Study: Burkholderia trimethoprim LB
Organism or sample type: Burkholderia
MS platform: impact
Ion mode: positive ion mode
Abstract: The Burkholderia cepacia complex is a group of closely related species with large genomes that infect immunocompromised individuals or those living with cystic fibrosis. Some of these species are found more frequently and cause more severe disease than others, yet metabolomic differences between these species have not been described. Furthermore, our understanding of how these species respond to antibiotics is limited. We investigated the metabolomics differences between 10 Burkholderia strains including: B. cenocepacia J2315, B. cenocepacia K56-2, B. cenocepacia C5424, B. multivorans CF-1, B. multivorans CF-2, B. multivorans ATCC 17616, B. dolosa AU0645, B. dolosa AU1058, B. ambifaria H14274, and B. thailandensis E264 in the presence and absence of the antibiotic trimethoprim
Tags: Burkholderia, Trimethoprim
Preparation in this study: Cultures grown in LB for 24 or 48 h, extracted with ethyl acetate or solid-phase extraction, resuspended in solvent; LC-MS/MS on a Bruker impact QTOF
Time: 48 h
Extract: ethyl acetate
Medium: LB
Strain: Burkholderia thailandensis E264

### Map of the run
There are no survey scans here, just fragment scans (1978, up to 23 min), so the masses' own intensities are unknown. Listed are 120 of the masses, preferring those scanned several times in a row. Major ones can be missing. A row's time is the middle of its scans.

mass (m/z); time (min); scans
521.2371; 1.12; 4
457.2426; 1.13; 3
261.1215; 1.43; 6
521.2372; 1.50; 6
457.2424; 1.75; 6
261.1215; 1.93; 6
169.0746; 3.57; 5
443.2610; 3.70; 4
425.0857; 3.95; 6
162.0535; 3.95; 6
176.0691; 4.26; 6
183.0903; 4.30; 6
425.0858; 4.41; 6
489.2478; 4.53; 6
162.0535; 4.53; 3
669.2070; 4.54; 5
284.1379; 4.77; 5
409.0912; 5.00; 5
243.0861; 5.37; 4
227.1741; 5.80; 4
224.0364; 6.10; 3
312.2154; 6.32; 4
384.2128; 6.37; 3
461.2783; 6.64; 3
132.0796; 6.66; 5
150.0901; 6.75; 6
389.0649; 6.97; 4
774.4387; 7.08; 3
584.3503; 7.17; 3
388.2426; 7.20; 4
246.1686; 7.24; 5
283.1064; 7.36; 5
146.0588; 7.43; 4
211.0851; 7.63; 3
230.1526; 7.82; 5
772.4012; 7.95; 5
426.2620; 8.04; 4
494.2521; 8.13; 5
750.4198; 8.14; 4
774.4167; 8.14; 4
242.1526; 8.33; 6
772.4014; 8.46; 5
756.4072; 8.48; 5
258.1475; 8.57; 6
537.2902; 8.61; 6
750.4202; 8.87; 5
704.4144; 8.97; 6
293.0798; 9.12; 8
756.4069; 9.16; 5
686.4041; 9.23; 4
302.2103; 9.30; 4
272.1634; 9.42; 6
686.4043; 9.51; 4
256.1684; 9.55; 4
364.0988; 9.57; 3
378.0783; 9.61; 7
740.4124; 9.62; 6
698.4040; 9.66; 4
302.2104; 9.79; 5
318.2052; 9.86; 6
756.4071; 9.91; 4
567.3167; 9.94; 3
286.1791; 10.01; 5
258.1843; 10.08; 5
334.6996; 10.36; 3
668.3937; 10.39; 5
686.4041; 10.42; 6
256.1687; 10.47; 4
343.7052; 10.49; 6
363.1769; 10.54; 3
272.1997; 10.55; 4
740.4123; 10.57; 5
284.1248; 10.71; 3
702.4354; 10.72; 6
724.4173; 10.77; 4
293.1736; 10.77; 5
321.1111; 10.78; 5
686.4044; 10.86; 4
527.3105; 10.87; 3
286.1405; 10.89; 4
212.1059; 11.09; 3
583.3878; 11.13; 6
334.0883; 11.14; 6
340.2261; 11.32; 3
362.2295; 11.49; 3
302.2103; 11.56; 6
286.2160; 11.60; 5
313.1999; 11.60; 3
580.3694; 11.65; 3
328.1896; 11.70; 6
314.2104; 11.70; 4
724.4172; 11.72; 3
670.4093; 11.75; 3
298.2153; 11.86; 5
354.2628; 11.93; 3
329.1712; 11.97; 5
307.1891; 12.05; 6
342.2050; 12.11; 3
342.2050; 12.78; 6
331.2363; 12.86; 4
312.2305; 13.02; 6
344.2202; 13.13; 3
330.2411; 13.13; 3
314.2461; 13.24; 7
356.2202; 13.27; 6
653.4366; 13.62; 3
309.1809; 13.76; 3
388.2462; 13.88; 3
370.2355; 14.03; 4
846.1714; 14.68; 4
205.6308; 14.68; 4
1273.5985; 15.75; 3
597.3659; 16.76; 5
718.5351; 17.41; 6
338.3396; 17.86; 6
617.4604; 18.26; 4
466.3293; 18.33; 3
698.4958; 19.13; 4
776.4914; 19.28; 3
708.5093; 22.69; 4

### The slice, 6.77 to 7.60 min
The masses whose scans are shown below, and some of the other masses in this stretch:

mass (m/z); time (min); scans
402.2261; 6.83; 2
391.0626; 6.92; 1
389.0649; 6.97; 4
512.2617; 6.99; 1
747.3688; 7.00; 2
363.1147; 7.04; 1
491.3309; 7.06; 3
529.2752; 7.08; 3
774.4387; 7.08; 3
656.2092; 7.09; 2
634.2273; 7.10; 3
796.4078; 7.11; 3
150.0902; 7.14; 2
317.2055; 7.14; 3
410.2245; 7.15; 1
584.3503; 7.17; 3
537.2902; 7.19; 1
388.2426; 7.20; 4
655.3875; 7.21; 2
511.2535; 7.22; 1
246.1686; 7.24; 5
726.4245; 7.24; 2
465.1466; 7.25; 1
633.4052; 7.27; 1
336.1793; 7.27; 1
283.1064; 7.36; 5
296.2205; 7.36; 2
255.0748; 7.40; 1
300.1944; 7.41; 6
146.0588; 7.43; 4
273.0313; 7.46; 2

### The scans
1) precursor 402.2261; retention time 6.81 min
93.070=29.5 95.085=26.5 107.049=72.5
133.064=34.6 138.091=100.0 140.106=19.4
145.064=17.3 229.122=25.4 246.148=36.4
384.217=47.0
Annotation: The ion is C23H32NO5+. Confidence 0.99.
Peak assignments:
384.217 C23H30NO4+ (H2O lost)
246.148 C15H20NO2+
229.122 C15H17O2+
145.064 C10H9O+
140.106 C8H14NO+
138.091 C8H12NO+
133.064 C9H9O+
107.049 C7H7O+
95.085 C7H11+
93.070 C7H9+

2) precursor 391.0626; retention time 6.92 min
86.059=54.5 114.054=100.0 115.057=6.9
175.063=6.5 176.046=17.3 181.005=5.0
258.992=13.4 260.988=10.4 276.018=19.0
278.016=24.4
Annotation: Small ions: 114.054 C5H8NO2+, 86.059 C4H8NO+. No formula scored well. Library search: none.

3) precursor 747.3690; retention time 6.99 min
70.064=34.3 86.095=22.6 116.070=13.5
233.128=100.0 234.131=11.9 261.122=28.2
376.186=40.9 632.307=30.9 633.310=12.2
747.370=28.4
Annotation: Ion C39H51N6O9+, likely [M+H]+ of C39H50N6O9; structure open. Confidence 0.99.
Possible structures for C39H50N6O9 [M+H]+ (probability):
CC(C)CC(NC(=O)C(Cc1ccccc1)NC(=O)C1CCC(=O)N1)C(=O)N1CCCC1C(=O)NC(Cc1ccc(O)cc1)C(=O)N1CCCC1C(=O)O (in silico): 0.16
not listed: 0.84
Peak assignments:
747.370 precursor
261.122 C14H17N2O3+
233.128 C13H17N2O2+
116.070 C5H10NO2+
86.095 C5H12N+
70.064 C4H8N+

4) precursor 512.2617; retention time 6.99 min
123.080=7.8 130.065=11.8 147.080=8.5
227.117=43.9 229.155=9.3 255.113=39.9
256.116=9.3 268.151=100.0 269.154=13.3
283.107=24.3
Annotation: Ion formula probably C24H43KNO8+. Another ion of the same compound would help confirm this. Confidence 0.54.
Peak assignments:
255.113 C15H20KO+
227.117 C14H20K+
147.080 C10H11O+
130.065 C9H8N+
123.080 C8H11O+

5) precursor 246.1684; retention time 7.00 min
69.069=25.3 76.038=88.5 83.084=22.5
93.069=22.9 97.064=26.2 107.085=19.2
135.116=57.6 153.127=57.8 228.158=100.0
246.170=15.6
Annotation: [M+H]+, C12H23NO4, C(C)CCCCCC(O)CC(=O)NCC(=O)O, 3-hydroxydecanoyl glycine [level 2].
Peak assignments:
246.170 precursor
228.158 C12H22NO3+ (H2O lost)
153.127 C10H17O+ (C2H7NO3 lost)
135.116 C10H15+
107.085 C8H11+
97.064 C6H9O+
93.069 C7H9+
83.084 C6H11+
76.038 C2H6NO2+
69.069 C5H9+

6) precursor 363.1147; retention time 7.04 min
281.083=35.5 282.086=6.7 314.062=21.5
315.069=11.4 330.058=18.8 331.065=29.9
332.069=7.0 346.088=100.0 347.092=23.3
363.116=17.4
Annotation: Ion formula probably C21H19N2O2S+. Confidence 0.64.
Peak assignments:
363.116 precursor
346.088 C21H16NO2S+ (NH3 lost)
331.065 C20H13NO2S+•
315.069 C20H13NOS+•
314.062 C20H12NOS+
281.083 C20H11NO+•

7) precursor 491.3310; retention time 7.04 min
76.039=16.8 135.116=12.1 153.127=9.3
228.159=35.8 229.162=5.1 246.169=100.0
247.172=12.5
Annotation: The ion is C24H47N2O8+. Confidence 0.99.
Peak assignments:
246.169 C12H24NO4+
228.159 C12H22NO3+
153.127 C10H17O+
135.116 C10H15+
76.039 C2H6NO2+

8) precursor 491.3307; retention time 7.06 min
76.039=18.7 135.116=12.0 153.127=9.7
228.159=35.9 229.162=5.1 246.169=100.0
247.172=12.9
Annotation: The ion is C24H47N2O8+. Confidence 0.99.
Peak assignments:
246.169 C12H24NO4+
228.159 C12H22NO3+
153.127 C10H17O+
135.116 C10H15+
76.039 C2H6NO2+

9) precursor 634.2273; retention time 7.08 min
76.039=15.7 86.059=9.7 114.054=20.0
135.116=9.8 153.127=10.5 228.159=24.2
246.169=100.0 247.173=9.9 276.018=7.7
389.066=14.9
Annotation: Small ions: 135.116 C10H15+, 114.054 C5H8NO2+, 86.059 C4H8NO+, 76.039 C2H6NO2+. Formula candidates: C31H40NO11S+, score 0.11. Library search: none.

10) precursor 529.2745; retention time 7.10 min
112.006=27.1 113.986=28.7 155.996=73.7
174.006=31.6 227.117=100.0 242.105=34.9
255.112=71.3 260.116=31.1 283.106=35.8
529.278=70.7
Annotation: No formula scored well. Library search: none.

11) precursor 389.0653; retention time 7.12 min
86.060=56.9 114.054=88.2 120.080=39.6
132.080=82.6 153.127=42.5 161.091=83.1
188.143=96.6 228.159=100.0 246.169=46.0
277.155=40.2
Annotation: Ion C16H19Cl2N2O5+, likely [M+H]+ of C16H18Cl2N2O5; structure open. This scan alone may not settle the call. Confidence 0.71.
Peak assignments:
188.143 C13H18N+
161.091 C6H13N2O3+
153.127 C10H17O+
132.080 C9H10N+
120.080 C8H10N+
114.054 C5H8NO2+
86.060 C4H8NO+

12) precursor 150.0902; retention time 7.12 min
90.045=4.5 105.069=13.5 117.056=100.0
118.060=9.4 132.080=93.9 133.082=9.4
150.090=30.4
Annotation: Ion C9H12NO+, likely [M+H]+ of C9H11NO; structure open. Confidence 1.00.
Possible structures for C9H11NO [M+H]+ (probability):
Cathinone, CC(N)C(=O)c1ccccc1: 0.37
2-amino-1-(4-methylphenyl)ethanone, Cc1ccc(C(=O)CN)cc1: 0.05
2-(methylamino)-1-phenylethanone, CNCC(=O)c1ccccc1: 0.04
not listed: 0.54
Peak assignments:
150.090 precursor
132.080 C9H10N+ (H2O lost)
117.056 C8H7N+•
105.069 C8H9+ (CH3NO lost)

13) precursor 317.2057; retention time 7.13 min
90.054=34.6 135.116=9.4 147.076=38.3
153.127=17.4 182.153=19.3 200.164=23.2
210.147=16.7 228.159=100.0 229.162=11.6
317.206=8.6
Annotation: Ion C15H29N2O5+, likely [M+H]+ of C15H28N2O5; structure open. Confidence 1.00. Class: Carboxylic acids and derivatives.
Possible structures for C15H28N2O5 [M+H]+ (probability):
CCCCCCCC(O)CC(=O)NCC(=O)NC(C)C(=O)O (in silico): 0.21
not listed: 0.79
Peak assignments:
317.206 precursor
228.159 C12H22NO3+ (C3H7NO2 lost)
210.147 C12H20NO2+
200.164 C11H22NO2+
182.153 C11H20NO+
153.127 C10H17O+
147.076 C5H11N2O3+
135.116 C10H15+
90.054 C3H8NO2+

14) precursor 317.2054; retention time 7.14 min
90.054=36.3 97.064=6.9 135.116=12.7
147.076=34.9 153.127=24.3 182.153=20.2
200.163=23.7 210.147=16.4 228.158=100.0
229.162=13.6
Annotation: Ion C15H29N2O5+, likely [M+H]+ of C15H28N2O5; structure open. Confidence 1.00. Class: Carboxylic acids and derivatives.
Possible structures for C15H28N2O5 [M+H]+ (probability):
CCCCCCCC(O)CC(=O)NCC(=O)NC(C)C(=O)O (in silico): 0.21
not listed: 0.79
Peak assignments:
228.158 C12H22NO3+ (C3H7NO2 lost)
210.147 C12H20NO2+
200.163 C11H22NO2+
182.153 C11H20NO+
153.127 C10H17O+
147.076 C5H11N2O3+
135.116 C10H15+
97.064 C6H9O+
90.054 C3H8NO2+

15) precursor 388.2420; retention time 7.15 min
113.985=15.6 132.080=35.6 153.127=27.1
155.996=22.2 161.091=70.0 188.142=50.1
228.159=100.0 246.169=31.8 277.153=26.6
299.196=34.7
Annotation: Ion C18H34N3O6+, likely [M+H]+ of C18H33N3O6; structure open. Confidence 0.82.
Possible structures for C18H33N3O6 [M+H]+ (probability):
CCCCCCCC(O)CC(=O)NCC(=O)NC(C)C(=O)NC(C)C(=O)O (in silico): 0.19
not listed: 0.81
Peak assignments:
299.196 C15H27N2O4+ (C3H7NO2 lost)
277.153 C15H21N2O3+
246.169 C12H24NO4+
228.159 C12H22NO3+
188.142 C13H18N+
161.091 C6H13N2O3+
153.127 C10H17O+
132.080 C9H10N+

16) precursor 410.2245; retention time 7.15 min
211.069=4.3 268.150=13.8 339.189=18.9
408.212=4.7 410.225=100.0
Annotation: Appears at about the same time as scan 15, and the two masses fit one molecule, C18H33N3O6, as [M+H]+ there and [M+Na]+ here. The ion is then C18H33N3NaO6+.

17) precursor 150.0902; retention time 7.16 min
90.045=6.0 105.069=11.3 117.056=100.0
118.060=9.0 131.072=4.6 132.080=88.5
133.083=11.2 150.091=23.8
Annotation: Ion C9H12NO+, likely [M+H]+ of C9H11NO; structure open. Confidence 1.00.
Possible structures for C9H11NO [M+H]+ (probability):
Cathinone, CC(N)C(=O)c1ccccc1: 0.37
2-amino-1-(4-methylphenyl)ethanone, Cc1ccc(C(=O)CN)cc1: 0.05
2-(methylamino)-1-phenylethanone, CNCC(=O)c1ccccc1: 0.04
not listed: 0.54
Peak assignments:
150.091 precursor
132.080 C9H10N+ (H2O lost)
117.056 C8H7N+•
105.069 C8H9+ (CH3NO lost)

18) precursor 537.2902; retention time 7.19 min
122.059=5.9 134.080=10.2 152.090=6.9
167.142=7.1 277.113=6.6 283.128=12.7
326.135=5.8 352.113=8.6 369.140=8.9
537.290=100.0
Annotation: Small ions: 134.080 C5H12NO3+. Formula candidates: C26H41N4O8+, score 0.12. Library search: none.

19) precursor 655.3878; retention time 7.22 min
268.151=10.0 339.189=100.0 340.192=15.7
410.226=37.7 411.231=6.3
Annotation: Appears at about the same time as scan 13, and together they fit one molecule, C15H28N2O5, as [M+H]+ there and [2M+Na]+ here. The ion is then C30H56N4NaO10+.

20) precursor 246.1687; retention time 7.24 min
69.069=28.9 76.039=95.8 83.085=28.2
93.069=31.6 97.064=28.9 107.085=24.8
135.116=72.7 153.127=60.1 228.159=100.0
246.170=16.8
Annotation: Putatively 3-hydroxydecanoyl glycine (C12H23NO4, [M+H]+): CCCCCCCC(O)CC(=O)NCC(=O)O No standard was run, so an isomer is possible.
Peak assignments:
246.170 precursor
228.159 C12H22NO3+ (H2O lost)
153.127 C10H17O+ (C2H7NO3 lost)
135.116 C10H15+
107.085 C8H11+
97.064 C6H9O+
93.069 C7H9+
83.085 C6H11+
76.039 C2H6NO2+
69.069 C5H9+

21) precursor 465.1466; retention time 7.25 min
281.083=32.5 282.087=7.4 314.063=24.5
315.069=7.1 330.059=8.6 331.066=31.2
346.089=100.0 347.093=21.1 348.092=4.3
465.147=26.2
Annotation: Formula candidates: C21H25N2O10+, score 0.13. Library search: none.

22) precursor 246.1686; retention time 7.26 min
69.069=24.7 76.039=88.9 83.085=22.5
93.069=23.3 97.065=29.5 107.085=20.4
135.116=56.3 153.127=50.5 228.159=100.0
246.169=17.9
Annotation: 3-hydroxydecanoyl glycine, C12H23NO4, [M+H]+, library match (level 2). SMILES CCCCCCCC(O)CC(=O)NCC(=O)O.
Peak assignments:
246.169 precursor
228.159 C12H22NO3+ (H2O lost)
153.127 C10H17O+ (C2H7NO3 lost)
135.116 C10H15+
107.085 C8H11+
97.065 C6H9O+
93.069 C7H9+
83.085 C6H11+
76.039 C2H6NO2+
69.069 C5H9+

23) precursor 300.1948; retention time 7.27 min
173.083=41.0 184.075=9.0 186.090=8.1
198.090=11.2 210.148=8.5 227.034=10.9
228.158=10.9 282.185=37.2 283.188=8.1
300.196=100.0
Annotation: Ion C19H26NO2+, likely [M+H]+ of C19H25NO2; structure open. Confidence 0.95.
Possible structures for C19H25NO2 [M+H]+ (probability):
1-hydroxy-3-methyl-2-[(E)-non-2-enyl]quinolin-4-one, CCCCCCC=CCc1c(C)c(=O)c2ccccc2n1O: 0.29
2-[(E)-1-hydroxynon-2-enyl]-3-methyl-1H-quinolin-4-one, CCCCCCC=CC(O)c1[nH]c2ccccc2c(=O)c1C: 0.08
not listed: 0.63
Peak assignments:
300.196 precursor
282.185 C19H24NO+ (H2O lost)
210.148 C12H20NO2+ (C7H6 lost)
198.090 C13H12NO+
186.090 C12H12NO+
184.075 C12H10NO+
173.083 C11H11NO+•

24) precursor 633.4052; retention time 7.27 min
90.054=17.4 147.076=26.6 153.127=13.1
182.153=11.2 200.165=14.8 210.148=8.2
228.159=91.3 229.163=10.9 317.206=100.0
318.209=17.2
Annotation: The ion is C30H57N4O10+. Confidence 0.92.
Peak assignments:
317.206 C15H29N2O5+
228.159 C12H22NO3+
210.148 C12H20NO2+
200.165 C11H22NO2+
182.153 C11H20NO+
153.127 C10H17O+
147.076 C5H11N2O3+
90.054 C3H8NO2+

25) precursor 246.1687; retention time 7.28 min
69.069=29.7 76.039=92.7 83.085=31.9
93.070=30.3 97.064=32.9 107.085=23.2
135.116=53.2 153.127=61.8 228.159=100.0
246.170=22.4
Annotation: Neutral formula C12H23NO4 ([M+H]+); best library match 3-hydroxydecanoyl glycine, SMILES CCCCCCCC(O)CC(=O)NCC(=O)O. Isomers are not excluded.
Peak assignments:
246.170 precursor
228.159 C12H22NO3+ (H2O lost)
153.127 C10H17O+ (C2H7NO3 lost)
135.116 C10H15+
107.085 C8H11+
97.064 C6H9O+
93.070 C7H9+
83.085 C6H11+
76.039 C2H6NO2+
69.069 C5H9+

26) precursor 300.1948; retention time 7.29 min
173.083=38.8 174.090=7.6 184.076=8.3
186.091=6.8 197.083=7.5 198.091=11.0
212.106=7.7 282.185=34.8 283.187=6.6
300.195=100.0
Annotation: Ion C19H26NO2+, likely [M+H]+ of C19H25NO2; structure open. Confidence 0.98.
Possible structures for C19H25NO2 [M+H]+ (probability):
1-hydroxy-3-methyl-2-[(E)-non-2-enyl]quinolin-4-one, CCCCCCC=CCc1c(C)c(=O)c2ccccc2n1O: 0.29
2-[(E)-1-hydroxynon-2-enyl]-3-methyl-1H-quinolin-4-one, CCCCCCC=CC(O)c1[nH]c2ccccc2c(=O)c1C: 0.08
not listed: 0.63
Peak assignments:
300.195 precursor
282.185 C19H24NO+ (H2O lost)
212.106 C14H14NO+ (C5H12O lost)
198.091 C13H12NO+
197.083 C13H11NO+•
186.091 C12H12NO+
184.076 C12H10NO+
174.090 C11H12NO+
173.083 C11H11NO+•

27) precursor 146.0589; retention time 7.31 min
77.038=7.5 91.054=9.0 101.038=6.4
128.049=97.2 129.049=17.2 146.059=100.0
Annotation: The ion is C9H8NO+. Confidence 1.00. Class: Isoquinolines and derivatives.
Peak assignments:
146.059 precursor
128.049 C9H6N+ (H2O lost)
101.038 C8H5+ (CH3NO lost)
91.054 C7H7+ (C2HNO lost)
77.038 C6H5+ (C3H3NO lost)

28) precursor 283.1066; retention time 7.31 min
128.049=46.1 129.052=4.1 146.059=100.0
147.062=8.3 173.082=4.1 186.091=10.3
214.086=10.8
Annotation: Ion C16H15N2O3+, likely [M+H]+ of C16H14N2O3; structure open. Confidence 0.86.
Peak assignments:
214.086 C13H12NO2+ (C3H3NO lost)
186.091 C12H12NO+ (C4H3NO2 lost)
146.059 C9H8NO+
128.049 C9H6N+

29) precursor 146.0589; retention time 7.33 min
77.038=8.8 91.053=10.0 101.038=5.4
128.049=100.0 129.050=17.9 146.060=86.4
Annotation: The ion is C9H8NO+. Confidence 1.00.
Peak assignments:
146.060 precursor
128.049 C9H6N+ (H2O lost)
101.038 C8H5+ (CH3NO lost)
91.053 C7H7+ (C2HNO lost)
77.038 C6H5+ (C3H3NO lost)

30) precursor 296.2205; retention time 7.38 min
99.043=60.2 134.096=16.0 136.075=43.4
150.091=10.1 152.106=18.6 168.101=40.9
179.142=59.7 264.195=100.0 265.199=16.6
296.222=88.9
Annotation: Ion C17H30NO3+, likely [M+H]+ of C17H29NO3; structure open. Confidence 0.84.
Peak assignments:
296.222 precursor
264.195 C16H26NO2+ (CH4O lost)
179.142 C12H19O+
168.101 C9H14NO2+
152.106 C9H14NO+
150.091 C9H12NO+
136.075 C8H10NO+
134.096 C9H12N+
99.043 C5H7O2+

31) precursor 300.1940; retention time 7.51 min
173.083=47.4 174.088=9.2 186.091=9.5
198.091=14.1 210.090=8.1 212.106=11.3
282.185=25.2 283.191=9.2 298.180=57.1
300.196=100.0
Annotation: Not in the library, but it fragments like a known compound (CCCCCCCCCc1c(C)c(O)c2ccccc2[n+]1[O-]) offset by -2.0157 = -H2. 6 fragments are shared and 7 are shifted. Likely C19H25NO2, observed as [M+H]+. The scaffold is a hypothesis.
Peak assignments:
300.196 precursor
282.185 C19H24NO+ (H2O lost)
212.106 C14H14NO+ (C5H12O lost)
198.091 C13H12NO+
186.091 C12H12NO+
173.083 C11H11NO+•

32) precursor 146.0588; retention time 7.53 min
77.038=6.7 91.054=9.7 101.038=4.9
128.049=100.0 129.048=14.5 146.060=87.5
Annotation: The ion is C9H8NO+. Confidence 1.00. Class: Isoquinolines and derivatives.
Peak assignments:
146.060 precursor
128.049 C9H6N+ (H2O lost)
101.038 C8H5+ (CH3NO lost)
91.054 C7H7+ (C2HNO lost)
77.038 C6H5+ (C3H3NO lost)

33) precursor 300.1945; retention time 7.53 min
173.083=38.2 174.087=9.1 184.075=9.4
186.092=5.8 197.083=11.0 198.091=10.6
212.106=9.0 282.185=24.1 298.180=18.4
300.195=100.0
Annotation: Ion C19H26NO2+, likely [M+H]+ of C19H25NO2; structure open. Confidence 0.94.
Possible structures for C19H25NO2 [M+H]+ (probability):
CCCCCCC=CCc1c(C)c(O)c2ccccc2[n+]1[O-]: 0.15
2-[(E)-1-hydroxynon-2-enyl]-3-methyl-1H-quinolin-4-one, CCCCCCC=CC(O)c1[nH]c2ccccc2c(=O)c1C: 0.06
CCCCCCC1OC1Cc1[nH]c2ccccc2c(=O)c1C (in silico): 0.03
CCCCCCCC(=O)Cc1[nH]c2ccccc2c(=O)c1C (in silico): 0.03
not listed: 0.73
Peak assignments:
300.195 precursor
282.185 C19H24NO+ (H2O lost)
212.106 C14H14NO+ (C5H12O lost)
198.091 C13H12NO+
197.083 C13H11NO+•
184.075 C12H10NO+
173.083 C11H11NO+•

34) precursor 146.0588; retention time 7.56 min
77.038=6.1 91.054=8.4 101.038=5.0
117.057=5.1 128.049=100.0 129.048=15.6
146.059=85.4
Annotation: The ion is C9H8NO+. Confidence 1.00. Class: Isoquinolines and derivatives.
Peak assignments:
146.059 precursor
128.049 C9H6N+ (H2O lost)
101.038 C8H5+ (CH3NO lost)
91.054 C7H7+ (C2HNO lost)
77.038 C6H5+ (C3H3NO lost)

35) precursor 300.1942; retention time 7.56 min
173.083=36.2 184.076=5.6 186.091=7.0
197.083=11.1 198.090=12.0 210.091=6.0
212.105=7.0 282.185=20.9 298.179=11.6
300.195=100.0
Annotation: Ion C19H26NO2+, likely [M+H]+ of C19H25NO2; structure open. Confidence 0.99.
Possible structures for C19H25NO2 [M+H]+ (probability):
1-hydroxy-3-methyl-2-[(E)-non-2-enyl]quinolin-4-one, CCCCCCC=CCc1c(C)c(=O)c2ccccc2n1O: 0.29
2-[(E)-1-hydroxynon-2-enyl]-3-methyl-1H-quinolin-4-one, CCCCCCC=CC(O)c1[nH]c2ccccc2c(=O)c1C: 0.08
not listed: 0.63
Peak assignments:
300.195 precursor
282.185 C19H24NO+ (H2O lost)
212.105 C14H14NO+ (C5H12O lost)
198.090 C13H12NO+
197.083 C13H11NO+•
186.091 C12H12NO+
184.076 C12H10NO+
173.083 C11H11NO+•

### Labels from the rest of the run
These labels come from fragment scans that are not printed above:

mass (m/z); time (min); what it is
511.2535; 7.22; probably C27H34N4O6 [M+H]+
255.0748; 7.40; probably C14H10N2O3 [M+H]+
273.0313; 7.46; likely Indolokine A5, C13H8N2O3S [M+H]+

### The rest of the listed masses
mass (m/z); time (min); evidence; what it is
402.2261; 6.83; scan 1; C23H32NO5+
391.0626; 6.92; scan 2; not assigned
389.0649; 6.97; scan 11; probably C16H18Cl2N2O5 [M+H]+
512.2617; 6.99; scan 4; tentatively C24H43KNO8+
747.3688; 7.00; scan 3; probably C39H50N6O9 [M+H]+
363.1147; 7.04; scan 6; tentatively C21H19N2O2S+
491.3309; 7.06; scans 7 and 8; C24H47N2O8+
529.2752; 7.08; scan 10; not assigned
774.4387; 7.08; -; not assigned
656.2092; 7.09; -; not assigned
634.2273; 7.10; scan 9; not assigned
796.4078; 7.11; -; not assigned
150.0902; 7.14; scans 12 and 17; probably C9H11NO [M+H]+
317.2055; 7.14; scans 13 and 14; probably C15H28N2O5 [M+H]+
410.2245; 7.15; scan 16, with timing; probably [M+Na]+ of the molecule that gives 388.2426 (C18H33N3O6)
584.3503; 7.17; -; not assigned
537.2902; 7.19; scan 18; not assigned
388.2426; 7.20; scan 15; probably C18H33N3O6 [M+H]+
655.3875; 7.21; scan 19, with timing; probably [2M+Na]+ of the molecule that gives 317.2055 (C15H28N2O5)
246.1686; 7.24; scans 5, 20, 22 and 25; putatively 3-hydroxydecanoyl glycine, C12H23NO4 [M+H]+
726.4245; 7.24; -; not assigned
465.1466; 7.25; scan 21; not assigned
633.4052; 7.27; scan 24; C30H57N4O10+
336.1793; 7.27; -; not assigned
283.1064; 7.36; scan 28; probably C16H14N2O3 [M+H]+
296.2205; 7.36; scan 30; probably C17H29NO3 [M+H]+
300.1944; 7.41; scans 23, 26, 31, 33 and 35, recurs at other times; probably C19H25NO2 [M+H]+ (perhaps background, or a peak's tail)
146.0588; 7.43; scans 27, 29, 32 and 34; C9H8NO+

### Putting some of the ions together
- At 7.14 min, 2 masses probably come from one molecule, C15H28N2O5: 317.2055 [M+H]+ and 655.3875 [2M+Na]+.
- At 7.20 min, 2 masses probably come from one molecule, C18H33N3O6: 388.2426 [M+H]+ and 410.2245 [M+Na]+.